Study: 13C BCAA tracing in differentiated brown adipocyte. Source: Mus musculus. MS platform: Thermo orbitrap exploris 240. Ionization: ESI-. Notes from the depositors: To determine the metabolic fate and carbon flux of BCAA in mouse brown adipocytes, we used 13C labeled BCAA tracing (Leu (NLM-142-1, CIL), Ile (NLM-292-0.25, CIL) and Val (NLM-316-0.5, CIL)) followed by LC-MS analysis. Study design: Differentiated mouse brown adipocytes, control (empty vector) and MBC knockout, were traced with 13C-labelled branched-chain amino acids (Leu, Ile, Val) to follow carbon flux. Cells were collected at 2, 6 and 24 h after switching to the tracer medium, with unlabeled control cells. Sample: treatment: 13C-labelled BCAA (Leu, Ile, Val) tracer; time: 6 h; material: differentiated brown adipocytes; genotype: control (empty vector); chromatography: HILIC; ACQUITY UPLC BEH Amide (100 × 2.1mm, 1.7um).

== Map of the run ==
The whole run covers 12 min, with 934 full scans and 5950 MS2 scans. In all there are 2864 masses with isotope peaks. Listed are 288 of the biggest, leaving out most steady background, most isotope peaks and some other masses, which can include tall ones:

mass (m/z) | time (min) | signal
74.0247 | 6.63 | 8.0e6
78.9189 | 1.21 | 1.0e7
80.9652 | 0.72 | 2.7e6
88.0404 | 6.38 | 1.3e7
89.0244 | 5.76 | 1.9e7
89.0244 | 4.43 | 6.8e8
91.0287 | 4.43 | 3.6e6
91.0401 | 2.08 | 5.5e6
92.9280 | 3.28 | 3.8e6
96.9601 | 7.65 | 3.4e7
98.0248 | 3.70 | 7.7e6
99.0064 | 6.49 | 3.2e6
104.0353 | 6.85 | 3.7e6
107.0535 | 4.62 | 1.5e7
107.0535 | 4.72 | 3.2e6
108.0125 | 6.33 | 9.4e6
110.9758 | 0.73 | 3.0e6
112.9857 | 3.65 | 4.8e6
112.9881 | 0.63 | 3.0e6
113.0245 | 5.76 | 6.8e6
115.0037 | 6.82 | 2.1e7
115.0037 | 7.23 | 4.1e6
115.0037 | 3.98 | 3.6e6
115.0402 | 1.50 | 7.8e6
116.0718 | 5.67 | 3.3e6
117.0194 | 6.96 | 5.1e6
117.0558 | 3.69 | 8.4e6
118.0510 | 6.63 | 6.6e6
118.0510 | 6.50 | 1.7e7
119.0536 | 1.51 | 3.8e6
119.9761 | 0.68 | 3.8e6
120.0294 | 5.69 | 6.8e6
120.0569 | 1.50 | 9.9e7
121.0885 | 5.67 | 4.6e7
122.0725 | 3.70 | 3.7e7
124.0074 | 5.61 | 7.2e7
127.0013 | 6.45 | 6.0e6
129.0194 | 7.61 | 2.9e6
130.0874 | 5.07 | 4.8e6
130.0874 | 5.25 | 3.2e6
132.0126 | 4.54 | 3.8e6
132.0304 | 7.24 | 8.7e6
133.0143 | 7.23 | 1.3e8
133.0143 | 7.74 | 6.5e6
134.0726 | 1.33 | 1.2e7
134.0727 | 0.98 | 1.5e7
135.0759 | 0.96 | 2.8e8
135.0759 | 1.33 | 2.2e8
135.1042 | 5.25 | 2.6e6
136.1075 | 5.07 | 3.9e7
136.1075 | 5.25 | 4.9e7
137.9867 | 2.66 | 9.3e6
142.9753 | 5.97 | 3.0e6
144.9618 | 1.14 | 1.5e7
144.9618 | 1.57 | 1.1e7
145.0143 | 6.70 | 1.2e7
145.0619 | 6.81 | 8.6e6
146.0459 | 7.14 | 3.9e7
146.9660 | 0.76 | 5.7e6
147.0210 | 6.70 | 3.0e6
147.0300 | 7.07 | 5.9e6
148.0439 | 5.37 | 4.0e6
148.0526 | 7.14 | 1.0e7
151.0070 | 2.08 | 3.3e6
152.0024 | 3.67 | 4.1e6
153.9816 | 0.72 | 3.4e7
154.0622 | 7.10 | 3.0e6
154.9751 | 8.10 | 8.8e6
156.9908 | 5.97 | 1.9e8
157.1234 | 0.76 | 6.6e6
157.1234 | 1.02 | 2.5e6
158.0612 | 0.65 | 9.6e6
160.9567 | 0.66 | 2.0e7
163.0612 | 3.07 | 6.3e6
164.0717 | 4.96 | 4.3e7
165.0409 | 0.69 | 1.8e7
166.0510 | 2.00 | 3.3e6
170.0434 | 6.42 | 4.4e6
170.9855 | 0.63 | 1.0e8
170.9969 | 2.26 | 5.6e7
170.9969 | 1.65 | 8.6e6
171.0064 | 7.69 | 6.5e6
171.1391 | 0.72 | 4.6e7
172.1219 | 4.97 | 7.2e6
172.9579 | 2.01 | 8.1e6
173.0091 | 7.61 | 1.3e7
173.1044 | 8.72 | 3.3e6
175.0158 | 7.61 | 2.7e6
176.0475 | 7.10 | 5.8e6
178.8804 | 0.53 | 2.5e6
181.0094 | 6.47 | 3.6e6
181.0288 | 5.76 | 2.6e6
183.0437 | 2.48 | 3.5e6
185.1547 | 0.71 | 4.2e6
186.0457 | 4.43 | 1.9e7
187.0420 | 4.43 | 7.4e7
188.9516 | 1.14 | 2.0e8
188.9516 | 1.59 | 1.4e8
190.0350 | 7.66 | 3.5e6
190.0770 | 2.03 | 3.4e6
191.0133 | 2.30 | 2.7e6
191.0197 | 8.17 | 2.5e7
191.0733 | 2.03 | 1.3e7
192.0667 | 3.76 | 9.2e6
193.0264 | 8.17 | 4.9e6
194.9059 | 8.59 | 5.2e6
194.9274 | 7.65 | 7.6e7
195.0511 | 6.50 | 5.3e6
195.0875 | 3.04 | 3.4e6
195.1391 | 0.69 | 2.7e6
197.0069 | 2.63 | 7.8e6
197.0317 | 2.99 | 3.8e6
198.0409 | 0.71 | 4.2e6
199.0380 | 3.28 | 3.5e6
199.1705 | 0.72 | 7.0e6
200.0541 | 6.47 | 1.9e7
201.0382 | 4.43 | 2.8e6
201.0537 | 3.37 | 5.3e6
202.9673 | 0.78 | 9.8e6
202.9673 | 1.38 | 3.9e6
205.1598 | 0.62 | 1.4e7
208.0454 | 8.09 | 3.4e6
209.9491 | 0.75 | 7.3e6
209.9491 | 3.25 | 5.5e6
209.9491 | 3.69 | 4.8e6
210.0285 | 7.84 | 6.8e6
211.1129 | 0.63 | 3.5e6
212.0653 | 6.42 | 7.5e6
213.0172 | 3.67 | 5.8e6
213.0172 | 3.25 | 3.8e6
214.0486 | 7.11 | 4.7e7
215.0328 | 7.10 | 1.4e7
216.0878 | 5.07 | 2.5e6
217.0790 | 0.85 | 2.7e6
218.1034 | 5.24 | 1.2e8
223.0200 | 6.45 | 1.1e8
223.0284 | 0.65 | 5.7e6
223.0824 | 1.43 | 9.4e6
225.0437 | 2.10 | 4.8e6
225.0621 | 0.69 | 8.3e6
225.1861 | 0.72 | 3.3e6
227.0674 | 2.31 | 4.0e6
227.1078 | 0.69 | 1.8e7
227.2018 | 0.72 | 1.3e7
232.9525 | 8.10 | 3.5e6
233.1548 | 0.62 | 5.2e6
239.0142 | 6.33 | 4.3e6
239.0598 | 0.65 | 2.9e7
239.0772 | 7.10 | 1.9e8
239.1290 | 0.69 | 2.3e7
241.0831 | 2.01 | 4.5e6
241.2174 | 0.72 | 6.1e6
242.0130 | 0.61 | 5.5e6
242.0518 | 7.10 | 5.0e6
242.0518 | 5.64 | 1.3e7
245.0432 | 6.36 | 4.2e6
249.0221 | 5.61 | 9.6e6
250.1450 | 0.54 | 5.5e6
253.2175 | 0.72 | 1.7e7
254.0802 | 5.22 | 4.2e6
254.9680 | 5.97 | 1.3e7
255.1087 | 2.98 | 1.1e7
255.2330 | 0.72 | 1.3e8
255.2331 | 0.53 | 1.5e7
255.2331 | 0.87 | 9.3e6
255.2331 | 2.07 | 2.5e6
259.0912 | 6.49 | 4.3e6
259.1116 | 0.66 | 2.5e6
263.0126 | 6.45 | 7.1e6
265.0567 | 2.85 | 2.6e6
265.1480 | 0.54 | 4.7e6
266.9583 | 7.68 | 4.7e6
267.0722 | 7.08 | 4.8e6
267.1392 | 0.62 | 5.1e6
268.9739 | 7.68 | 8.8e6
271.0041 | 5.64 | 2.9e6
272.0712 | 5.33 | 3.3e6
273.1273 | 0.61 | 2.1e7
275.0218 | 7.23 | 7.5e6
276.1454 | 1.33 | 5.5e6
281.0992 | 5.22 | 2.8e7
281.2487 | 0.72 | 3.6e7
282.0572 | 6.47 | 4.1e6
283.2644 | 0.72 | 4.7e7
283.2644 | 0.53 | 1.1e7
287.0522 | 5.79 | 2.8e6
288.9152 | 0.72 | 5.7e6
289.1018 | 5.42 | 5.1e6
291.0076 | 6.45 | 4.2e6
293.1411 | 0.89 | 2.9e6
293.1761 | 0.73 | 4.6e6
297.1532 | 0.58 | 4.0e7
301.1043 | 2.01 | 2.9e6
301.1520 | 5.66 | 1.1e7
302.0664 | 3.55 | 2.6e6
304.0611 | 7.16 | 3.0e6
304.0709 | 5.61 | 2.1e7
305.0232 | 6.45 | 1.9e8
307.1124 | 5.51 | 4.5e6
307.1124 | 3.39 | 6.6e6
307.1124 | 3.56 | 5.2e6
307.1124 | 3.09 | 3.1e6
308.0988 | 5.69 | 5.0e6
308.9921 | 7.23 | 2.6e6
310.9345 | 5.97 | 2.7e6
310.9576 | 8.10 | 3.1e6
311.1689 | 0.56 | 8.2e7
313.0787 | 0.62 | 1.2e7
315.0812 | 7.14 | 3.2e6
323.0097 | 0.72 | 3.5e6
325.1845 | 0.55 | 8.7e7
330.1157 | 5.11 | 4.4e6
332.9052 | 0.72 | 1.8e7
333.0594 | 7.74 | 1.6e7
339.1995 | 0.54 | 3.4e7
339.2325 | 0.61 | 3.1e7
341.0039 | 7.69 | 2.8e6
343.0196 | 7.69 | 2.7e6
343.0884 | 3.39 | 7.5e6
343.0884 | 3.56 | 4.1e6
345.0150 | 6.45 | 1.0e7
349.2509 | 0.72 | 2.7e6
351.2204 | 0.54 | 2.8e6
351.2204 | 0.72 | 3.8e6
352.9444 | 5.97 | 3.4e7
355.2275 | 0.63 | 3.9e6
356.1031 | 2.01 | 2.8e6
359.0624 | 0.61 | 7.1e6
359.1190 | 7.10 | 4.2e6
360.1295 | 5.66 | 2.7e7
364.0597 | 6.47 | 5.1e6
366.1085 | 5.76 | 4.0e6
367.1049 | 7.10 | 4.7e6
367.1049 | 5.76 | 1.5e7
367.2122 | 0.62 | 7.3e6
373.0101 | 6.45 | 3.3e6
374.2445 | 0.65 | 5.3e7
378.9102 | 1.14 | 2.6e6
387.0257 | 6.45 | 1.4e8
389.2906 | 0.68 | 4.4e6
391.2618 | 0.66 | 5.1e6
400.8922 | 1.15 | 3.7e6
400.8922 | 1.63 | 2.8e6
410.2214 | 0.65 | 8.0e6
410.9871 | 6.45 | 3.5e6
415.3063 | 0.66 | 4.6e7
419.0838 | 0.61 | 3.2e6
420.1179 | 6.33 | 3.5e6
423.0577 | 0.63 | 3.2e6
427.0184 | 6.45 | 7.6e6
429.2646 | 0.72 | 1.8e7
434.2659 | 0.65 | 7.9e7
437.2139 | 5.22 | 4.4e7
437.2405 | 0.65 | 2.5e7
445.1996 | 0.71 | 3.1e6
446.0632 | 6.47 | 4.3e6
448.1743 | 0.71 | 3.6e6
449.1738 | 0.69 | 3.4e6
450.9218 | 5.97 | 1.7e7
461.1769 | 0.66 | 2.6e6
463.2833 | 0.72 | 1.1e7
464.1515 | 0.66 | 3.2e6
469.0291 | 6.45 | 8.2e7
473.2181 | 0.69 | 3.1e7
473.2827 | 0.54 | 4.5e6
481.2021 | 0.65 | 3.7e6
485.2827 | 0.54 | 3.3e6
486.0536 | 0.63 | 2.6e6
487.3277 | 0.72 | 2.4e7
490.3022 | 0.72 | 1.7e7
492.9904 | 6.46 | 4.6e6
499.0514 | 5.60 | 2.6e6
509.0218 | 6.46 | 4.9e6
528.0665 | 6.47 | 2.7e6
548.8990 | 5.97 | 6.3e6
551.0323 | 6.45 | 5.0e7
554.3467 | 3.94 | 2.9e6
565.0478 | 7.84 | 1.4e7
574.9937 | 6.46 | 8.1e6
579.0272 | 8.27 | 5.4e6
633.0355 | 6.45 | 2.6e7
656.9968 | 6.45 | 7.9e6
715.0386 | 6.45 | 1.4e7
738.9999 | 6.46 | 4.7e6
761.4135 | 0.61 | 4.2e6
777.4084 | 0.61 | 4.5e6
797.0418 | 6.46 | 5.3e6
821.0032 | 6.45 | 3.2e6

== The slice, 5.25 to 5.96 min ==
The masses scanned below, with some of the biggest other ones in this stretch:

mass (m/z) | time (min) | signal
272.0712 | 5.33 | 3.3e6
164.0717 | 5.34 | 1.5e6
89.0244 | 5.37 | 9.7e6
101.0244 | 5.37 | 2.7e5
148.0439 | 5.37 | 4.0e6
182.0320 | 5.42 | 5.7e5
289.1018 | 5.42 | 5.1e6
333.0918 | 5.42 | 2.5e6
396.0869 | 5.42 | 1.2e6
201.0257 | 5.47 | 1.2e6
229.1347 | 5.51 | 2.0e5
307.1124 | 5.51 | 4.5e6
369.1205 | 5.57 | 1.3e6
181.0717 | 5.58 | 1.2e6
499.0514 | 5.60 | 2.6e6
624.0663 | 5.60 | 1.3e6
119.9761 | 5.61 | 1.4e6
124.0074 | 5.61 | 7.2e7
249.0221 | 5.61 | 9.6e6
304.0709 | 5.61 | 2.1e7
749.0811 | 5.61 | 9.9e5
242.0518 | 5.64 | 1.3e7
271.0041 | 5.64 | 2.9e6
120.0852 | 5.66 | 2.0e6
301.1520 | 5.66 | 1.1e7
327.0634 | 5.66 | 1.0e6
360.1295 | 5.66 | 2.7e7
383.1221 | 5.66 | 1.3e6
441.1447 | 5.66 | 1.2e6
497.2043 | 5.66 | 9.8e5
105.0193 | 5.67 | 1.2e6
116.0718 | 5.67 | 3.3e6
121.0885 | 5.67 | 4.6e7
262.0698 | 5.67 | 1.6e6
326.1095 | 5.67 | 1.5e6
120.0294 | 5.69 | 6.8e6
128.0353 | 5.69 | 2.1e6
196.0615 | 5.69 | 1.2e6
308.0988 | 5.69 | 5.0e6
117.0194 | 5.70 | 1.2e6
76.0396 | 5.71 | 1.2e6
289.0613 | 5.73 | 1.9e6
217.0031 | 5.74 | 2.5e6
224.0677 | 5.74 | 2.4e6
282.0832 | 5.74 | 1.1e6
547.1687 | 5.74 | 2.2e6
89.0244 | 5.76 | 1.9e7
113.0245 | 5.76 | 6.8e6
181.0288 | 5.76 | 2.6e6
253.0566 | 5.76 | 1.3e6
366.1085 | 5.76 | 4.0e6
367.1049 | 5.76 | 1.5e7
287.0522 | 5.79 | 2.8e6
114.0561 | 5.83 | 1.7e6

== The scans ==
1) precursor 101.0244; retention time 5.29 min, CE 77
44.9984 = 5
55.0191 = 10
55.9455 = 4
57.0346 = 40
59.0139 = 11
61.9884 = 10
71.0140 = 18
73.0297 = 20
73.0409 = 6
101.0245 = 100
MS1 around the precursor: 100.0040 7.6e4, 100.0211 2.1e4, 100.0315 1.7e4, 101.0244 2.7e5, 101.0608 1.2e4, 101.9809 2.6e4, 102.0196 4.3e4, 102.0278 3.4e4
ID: Composition C4H5O3-; not identified further. Estimated probability 1.00.
Assigned peaks: 101.0245 C4H5O3- (precursor) | 73.0297 C3H5O2- (loss of CO) | 71.0140 C3H3O2- (loss of CH2O) | 59.0139 C2H3O2- (loss of C2H2O) | 57.0346 C3H5O- (loss of CO2) | 55.0191 C3H3O- (loss of CH2O2) | 44.9984 CHO2- (loss of C3H4O)

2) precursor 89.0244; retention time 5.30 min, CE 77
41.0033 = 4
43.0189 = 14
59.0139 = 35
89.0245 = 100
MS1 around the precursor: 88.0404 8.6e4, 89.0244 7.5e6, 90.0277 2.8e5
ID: Composition C3H5O3-; not identified further. Estimated probability 1.00.
Assigned peaks: 89.0245 C3H5O3- (precursor) | 59.0139 C2H3O2- (loss of CH2O) | 43.0189 C2H3O- (loss of CH2O2) | 41.0033 C2HO- (loss of CH4O2)

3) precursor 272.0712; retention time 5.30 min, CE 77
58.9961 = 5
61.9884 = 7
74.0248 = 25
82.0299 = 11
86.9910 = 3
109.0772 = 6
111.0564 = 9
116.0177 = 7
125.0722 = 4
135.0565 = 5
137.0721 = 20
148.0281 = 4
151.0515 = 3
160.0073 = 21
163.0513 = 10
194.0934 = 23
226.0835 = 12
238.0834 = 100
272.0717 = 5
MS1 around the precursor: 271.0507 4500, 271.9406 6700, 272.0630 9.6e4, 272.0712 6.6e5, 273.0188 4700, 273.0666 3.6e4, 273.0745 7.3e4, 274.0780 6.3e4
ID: Composition C10H14N3O4S-; not identified further. Estimated probability 0.99. Class: Carboxylic acids and derivatives.
Assigned peaks: 272.0717 C10H14N3O4S- (precursor) | 238.0834 C10H12N3O4- (loss of H2S) | 226.0835 C9H12N3O4- (loss of CH2S) | 194.0934 C9H12N3O2- (loss of CH2O2S) | 163.0513 C8H7N2O2- | 160.0073 C5H6NO3S- | 137.0721 C7H9N2O- | 135.0565 C7H7N2O- | 116.0177 C4H6NOS- | 111.0564 C5H7N2O- | 109.0772 C6H9N2- | 82.0299 C4H4NO- | 74.0248 C2H4NO2- | 58.9961 C2H3S-

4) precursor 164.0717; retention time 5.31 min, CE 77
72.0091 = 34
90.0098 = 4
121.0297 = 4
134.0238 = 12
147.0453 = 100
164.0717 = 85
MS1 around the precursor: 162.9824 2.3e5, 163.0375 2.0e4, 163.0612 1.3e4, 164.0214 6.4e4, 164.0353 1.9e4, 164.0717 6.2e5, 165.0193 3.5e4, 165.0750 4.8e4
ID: Composition C9H10NO2-; not identified further. Possibly formed in the source. Estimated probability 1.00.
Assigned peaks: 164.0717 C9H10NO2- (precursor) | 147.0453 C9H7O2- (loss of NH3) | 72.0091 C2H2NO2- (loss of C7H8)

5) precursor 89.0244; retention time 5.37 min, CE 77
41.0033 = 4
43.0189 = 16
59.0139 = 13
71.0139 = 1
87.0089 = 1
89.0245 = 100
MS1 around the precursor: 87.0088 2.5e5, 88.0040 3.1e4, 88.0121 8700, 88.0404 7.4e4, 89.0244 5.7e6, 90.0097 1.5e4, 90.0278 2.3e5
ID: Composition C3H5O3-; not identified further. Estimated probability 1.00.
Assigned peaks: 89.0245 C3H5O3- (precursor) | 71.0139 C3H3O2- (loss of H2O) | 59.0139 C2H3O2- (loss of CH2O) | 43.0189 C2H3O- (loss of CH2O2) | 41.0033 C2HO- (loss of CH4O2)

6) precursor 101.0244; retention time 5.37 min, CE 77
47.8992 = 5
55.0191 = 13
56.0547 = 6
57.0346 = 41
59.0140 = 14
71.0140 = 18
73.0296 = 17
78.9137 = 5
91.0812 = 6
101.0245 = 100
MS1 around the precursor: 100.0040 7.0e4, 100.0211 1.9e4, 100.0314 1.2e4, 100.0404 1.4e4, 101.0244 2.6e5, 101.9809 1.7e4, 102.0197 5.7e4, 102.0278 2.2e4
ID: Composition C4H5O3-; not identified further. Estimated probability 1.00.
Assigned peaks: 101.0245 C4H5O3- (precursor) | 73.0296 C3H5O2- (loss of CO) | 71.0140 C3H3O2- (loss of CH2O) | 59.0140 C2H3O2- (loss of C2H2O) | 57.0346 C3H5O- (loss of CO2) | 55.0191 C3H3O- (loss of CH2O2)

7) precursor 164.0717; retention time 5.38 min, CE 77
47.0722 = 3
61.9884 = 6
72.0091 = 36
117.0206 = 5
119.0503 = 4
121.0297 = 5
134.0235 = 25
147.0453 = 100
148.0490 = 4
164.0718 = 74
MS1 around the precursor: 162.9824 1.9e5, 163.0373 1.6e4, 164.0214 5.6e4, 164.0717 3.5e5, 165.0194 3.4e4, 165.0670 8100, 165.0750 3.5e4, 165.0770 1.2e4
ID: [M-H]-, C9H11NO2, NC(Cc1ccccc1)C(=O)O, Phenylalanine [level 2]. Class: Organic acids and derivatives > Carboxylic acids and derivatives.
Assigned peaks: 164.0718 C9H10NO2- (precursor) | 147.0453 C9H7O2- (loss of NH3) | 121.0297 C7H5O2- (loss of C2H5N) | 119.0503 C8H7O- (loss of CH3NO) | 72.0091 C2H2NO2- (loss of C7H8)

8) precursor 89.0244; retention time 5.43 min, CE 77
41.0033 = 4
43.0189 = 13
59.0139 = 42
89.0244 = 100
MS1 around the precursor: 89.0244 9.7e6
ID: Composition C3H5O3-; not identified further. Estimated probability 1.00.
Assigned peaks: 89.0244 C3H5O3- (precursor) | 59.0139 C2H3O2- (loss of CH2O) | 43.0189 C2H3O- (loss of CH2O2) | 41.0033 C2HO- (loss of CH4O2)

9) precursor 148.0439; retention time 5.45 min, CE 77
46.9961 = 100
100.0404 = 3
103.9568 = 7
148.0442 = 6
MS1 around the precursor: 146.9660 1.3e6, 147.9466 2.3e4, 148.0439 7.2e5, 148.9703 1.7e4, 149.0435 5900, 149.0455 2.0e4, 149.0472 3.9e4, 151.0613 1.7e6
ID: C5H11NO2S, seen as [M-H]-; assigned to Methionine, CSCCC(N)C(=O)O. Estimated probability 0.90. Class: Carboxylic acids and derivatives.
Assigned peaks: 148.0442 C5H10NO2S- (precursor) | 46.9961 CH3S-
Possible structures for C5H11NO2S [M-H]- (probability): 90% Methionine, CSCCC(N)C(=O)O | 10% something else

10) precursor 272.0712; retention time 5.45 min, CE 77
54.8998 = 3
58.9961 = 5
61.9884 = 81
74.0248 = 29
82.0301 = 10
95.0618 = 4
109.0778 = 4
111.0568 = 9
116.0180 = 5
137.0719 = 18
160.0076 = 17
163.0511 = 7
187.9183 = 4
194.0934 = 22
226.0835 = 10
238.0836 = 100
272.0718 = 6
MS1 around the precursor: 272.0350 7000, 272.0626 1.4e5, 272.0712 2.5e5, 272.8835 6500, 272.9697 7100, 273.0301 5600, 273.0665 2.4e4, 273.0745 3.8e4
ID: Composition C10H14N3O4S-; not identified further. Estimated probability 0.99. Class: Carboxylic acids and derivatives.
Assigned peaks: 272.0718 C10H14N3O4S- (precursor) | 238.0836 C10H12N3O4- (loss of H2S) | 226.0835 C9H12N3O4- (loss of CH2S) | 194.0934 C9H12N3O2- (loss of CH2O2S) | 163.0511 C8H7N2O2- | 160.0076 C5H6NO3S- | 137.0719 C7H9N2O- | 116.0180 C4H6NOS- | 111.0568 C5H7N2O- | 95.0618 C5H7N2- | 82.0301 C4H4NO- | 74.0248 C2H4NO2- | 58.9961 C2H3S-

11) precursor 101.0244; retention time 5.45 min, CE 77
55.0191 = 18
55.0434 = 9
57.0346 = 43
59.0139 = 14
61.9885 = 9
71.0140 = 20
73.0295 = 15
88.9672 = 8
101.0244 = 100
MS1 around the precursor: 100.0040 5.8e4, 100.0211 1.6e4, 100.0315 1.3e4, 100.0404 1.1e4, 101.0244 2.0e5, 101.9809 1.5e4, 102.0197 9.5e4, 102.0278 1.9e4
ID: Composition C4H5O3-; not identified further. Estimated probability 1.00.
Assigned peaks: 101.0244 C4H5O3- (precursor) | 73.0295 C3H5O2- (loss of CO) | 71.0140 C3H3O2- (loss of CH2O) | 59.0139 C2H3O2- (loss of C2H2O) | 57.0346 C3H5O- (loss of CO2) | 55.0191 C3H3O- (loss of CH2O2)

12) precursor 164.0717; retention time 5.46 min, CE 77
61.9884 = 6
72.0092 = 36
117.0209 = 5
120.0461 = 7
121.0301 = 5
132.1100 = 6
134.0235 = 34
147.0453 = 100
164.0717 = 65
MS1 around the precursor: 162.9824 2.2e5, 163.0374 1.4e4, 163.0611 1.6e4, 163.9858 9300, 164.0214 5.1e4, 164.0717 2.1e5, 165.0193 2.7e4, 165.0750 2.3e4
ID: Composition C9H10NO2-; not identified further. Estimated probability 1.00. Class: Carboxylic acids and derivatives. Possibly formed in the source.
Assigned peaks: 164.0717 C9H10NO2- (precursor) | 147.0453 C9H7O2- (loss of NH3) | 121.0301 C7H5O2- (loss of C2H5N) | 120.0461 C7H6NO- (loss of C2H4O) | 72.0092 C2H2NO2- (loss of C7H8)

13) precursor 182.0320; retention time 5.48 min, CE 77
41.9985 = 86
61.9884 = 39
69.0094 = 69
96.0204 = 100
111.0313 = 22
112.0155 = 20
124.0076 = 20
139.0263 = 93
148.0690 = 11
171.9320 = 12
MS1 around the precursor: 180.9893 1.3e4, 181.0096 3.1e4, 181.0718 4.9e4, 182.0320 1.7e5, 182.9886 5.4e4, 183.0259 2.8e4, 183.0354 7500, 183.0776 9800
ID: Composition C5H4N5O3-; not identified further. Estimated probability 1.00.
Assigned peaks: 139.0263 C4H3N4O2- (loss of HNCO) | 112.0155 C3H2N3O2- (loss of C2H2N2O) | 96.0204 C3H2N3O- (loss of C2H2N2O2) | 69.0094 C2HN2O- | 41.9985 CNO-

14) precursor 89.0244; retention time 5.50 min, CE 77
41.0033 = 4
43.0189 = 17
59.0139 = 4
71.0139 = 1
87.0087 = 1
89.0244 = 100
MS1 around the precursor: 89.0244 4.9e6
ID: Composition C3H5O3-; not identified further. Estimated probability 1.00.
Assigned peaks: 89.0244 C3H5O3- (precursor) | 71.0139 C3H3O2- (loss of H2O) | 59.0139 C2H3O2- (loss of CH2O) | 43.0189 C2H3O- (loss of CH2O2) | 41.0033 C2HO- (loss of CH4O2)

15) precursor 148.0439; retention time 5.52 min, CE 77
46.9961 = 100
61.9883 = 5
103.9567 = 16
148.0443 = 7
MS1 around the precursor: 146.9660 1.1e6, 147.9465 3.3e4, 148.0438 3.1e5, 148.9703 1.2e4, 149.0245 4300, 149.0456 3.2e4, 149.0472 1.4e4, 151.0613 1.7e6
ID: C5H11NO2S, seen as [M-H]-; assigned to Methionine, CSCCC(N)C(=O)O. Estimated probability 0.90. Class: Carboxylic acids and derivatives.
Assigned peaks: 148.0443 C5H10NO2S- (precursor) | 46.9961 CH3S-
Possible structures for C5H11NO2S [M-H]- (probability): 90% Methionine, CSCCC(N)C(=O)O | 10% something else

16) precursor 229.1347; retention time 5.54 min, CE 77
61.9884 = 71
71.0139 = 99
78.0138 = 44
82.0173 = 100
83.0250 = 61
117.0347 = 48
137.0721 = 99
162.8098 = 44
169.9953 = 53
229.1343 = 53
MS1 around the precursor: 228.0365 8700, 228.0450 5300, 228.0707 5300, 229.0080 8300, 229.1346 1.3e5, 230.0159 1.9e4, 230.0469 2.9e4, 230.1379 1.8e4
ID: Tentative composition C14H17N2O-.

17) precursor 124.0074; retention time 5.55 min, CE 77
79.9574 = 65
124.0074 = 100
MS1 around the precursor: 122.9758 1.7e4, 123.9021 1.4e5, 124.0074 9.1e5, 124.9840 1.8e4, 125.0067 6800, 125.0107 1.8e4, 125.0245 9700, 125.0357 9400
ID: C2H7NO3S, seen as [M-H]-; assigned to Taurine, NCCS(=O)(=O)O. Estimated probability 0.97.
Possible structures for C2H7NO3S [M-H]- (probability): 97% Taurine, NCCS(=O)(=O)O | 3% something else

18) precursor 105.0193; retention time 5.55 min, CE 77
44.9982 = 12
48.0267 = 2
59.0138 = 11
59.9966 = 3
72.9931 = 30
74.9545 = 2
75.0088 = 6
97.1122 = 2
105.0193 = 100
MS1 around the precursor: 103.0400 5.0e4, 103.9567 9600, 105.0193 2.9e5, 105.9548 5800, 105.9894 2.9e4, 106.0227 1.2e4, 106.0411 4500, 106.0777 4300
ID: Composition C3H5O4-; not identified further. Estimated probability 1.00.
Assigned peaks: 105.0193 C3H5O4- (precursor) | 75.0088 C2H3O3- (loss of CH2O) | 72.9931 C2HO3- (loss of CH4O) | 59.0138 C2H3O2- (loss of CH2O2) | 44.9982 CHO2- (loss of C2H4O2)

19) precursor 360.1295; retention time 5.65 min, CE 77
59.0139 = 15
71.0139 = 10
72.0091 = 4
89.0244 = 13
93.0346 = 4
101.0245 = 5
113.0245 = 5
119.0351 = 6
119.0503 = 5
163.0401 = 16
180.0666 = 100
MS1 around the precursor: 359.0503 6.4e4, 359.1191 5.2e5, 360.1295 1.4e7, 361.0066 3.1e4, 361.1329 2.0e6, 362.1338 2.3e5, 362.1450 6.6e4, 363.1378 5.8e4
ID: Formula only (level 4): C15H23NO9, [M-H]-.
Assigned peaks: 180.0666 C9H10NO3- | 163.0401 C9H7O3- | 119.0503 C8H7O- | 119.0351 C4H7O4- | 113.0245 C5H5O3- | 101.0245 C4H5O3- | 89.0244 C3H5O3- | 72.0091 C2H2NO2- | 71.0139 C3H3O2- | 59.0139 C2H3O2-

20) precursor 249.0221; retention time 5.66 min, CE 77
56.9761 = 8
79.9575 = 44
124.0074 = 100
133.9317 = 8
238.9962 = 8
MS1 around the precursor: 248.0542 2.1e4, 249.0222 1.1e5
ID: Elutes with scan 17, and the two masses fit one molecule, C2H7NO3S, as [M-H]- there and [2M-H]- here. That would make the ion C4H13N2O6S2-.
Assigned peaks: 124.0074 C2H6NO3S-

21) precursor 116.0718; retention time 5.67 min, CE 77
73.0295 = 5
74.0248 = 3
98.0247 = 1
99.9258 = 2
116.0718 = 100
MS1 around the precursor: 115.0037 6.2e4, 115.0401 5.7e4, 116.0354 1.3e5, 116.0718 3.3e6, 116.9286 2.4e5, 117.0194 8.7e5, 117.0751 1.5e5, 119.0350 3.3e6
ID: Likely formula C5H11NO2 ([M-H]-, ion C5H10NO2-). Estimated probability 0.98. Class: Carboxylic acids and derivatives.
Assigned peaks: 116.0718 C5H10NO2- (precursor) | 74.0248 C2H4NO2- (loss of C3H6) | 73.0295 C3H5O2- (loss of C2H5N)

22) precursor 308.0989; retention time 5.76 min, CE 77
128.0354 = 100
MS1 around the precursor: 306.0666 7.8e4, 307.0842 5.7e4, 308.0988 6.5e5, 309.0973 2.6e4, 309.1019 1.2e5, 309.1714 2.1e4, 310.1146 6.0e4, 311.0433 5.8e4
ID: Likely formula C11H19NO9 ([M-H]-, ion C11H18NO9-). Estimated probability 0.74.
Assigned peaks: 128.0354 C5H6NO3-
Possible structures for C11H19NO9 [M-H]- (probability): 42% NC(CCC(=O)OC1OC(CO)C(O)C(O)C1O)C(=O)O | 58% something else

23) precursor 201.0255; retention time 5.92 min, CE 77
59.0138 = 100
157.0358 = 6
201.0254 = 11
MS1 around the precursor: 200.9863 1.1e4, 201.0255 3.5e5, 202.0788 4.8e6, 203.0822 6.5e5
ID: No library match. Ranked ion formulas (unconfirmed): C5H13O4S2- 0.12.

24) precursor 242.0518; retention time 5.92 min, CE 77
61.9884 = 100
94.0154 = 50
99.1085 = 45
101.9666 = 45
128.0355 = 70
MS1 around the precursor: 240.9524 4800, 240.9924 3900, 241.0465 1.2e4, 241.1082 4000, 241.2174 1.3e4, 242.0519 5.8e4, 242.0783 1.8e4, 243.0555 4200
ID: Tentative composition C6H12NO9-. This scan alone may not settle the call. Estimated probability 0.76.
Assigned peaks: 128.0355 C5H6NO3- | 94.0154 CH4NO4-

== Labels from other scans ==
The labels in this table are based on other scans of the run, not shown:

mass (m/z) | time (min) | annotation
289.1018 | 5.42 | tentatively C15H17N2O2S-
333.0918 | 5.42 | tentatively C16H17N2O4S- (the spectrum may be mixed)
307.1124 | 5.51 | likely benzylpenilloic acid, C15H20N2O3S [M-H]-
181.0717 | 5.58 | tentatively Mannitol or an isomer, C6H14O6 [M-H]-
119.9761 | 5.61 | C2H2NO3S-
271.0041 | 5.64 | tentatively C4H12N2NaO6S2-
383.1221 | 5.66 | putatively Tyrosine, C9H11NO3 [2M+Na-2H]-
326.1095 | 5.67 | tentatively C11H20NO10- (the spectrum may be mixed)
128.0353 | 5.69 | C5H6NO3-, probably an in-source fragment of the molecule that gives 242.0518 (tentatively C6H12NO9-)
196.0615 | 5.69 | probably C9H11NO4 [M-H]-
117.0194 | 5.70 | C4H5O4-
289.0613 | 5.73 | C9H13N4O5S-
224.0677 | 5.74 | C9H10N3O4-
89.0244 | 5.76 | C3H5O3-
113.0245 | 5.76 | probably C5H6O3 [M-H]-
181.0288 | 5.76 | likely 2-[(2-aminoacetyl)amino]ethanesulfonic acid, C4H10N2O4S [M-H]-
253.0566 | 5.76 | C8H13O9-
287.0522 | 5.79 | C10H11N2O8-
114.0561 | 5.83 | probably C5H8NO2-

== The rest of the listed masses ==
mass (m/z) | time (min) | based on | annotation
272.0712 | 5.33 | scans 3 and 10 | C10H14N3O4S-
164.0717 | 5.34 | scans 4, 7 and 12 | putatively Phenylalanine, C9H11NO2 [M-H]-
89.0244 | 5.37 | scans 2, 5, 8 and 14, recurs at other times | C3H5O3- (perhaps background, or a peak's tail)
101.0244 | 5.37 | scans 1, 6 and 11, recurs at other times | C4H5O3- (perhaps background, or a peak's tail)
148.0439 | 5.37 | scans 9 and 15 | Methionine, C5H11NO2S [M-H]-
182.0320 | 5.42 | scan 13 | C5H4N5O3-
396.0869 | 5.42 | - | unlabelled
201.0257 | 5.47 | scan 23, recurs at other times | unlabelled (perhaps background, or a peak's tail)
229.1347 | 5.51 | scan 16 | tentatively C14H17N2O-
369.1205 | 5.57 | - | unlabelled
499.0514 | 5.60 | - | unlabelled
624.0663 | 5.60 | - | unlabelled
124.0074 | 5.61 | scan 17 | Taurine, C2H7NO3S [M-H]-
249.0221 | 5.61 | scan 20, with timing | probably [2M-H]- of the molecule that gives 124.0074 (Taurine)
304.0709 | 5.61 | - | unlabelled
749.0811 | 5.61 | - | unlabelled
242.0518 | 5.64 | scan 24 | tentatively C6H12NO9-
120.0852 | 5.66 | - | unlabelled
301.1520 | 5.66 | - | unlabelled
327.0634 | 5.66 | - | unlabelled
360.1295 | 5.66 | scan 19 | probably C15H23NO9 [M-H]-
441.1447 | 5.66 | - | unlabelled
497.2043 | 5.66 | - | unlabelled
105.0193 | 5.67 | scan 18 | C3H5O4-
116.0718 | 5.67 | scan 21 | probably C5H11NO2 [M-H]-
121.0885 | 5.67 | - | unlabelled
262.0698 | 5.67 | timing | probably [M-H+CH3COONa]- of the molecule that gives 383.1221 (putatively Tyrosine)
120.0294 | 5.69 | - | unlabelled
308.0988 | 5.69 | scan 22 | probably C11H19NO9 [M-H]-
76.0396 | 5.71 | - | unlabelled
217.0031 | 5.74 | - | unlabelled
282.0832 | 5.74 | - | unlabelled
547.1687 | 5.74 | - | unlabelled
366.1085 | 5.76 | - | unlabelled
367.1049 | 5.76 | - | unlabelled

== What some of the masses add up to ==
- At 5.61 min, 2 masses probably come from one molecule, Taurine (C2H7NO3S): 124.0074 [M-H]- and 249.0221 [2M-H]-.
- At 5.66 min, 2 masses probably come from one molecule, putatively Tyrosine (C9H11NO3): 383.1221 [2M+Na-2H]- and 262.0698 [M-H+CH3COONa]-.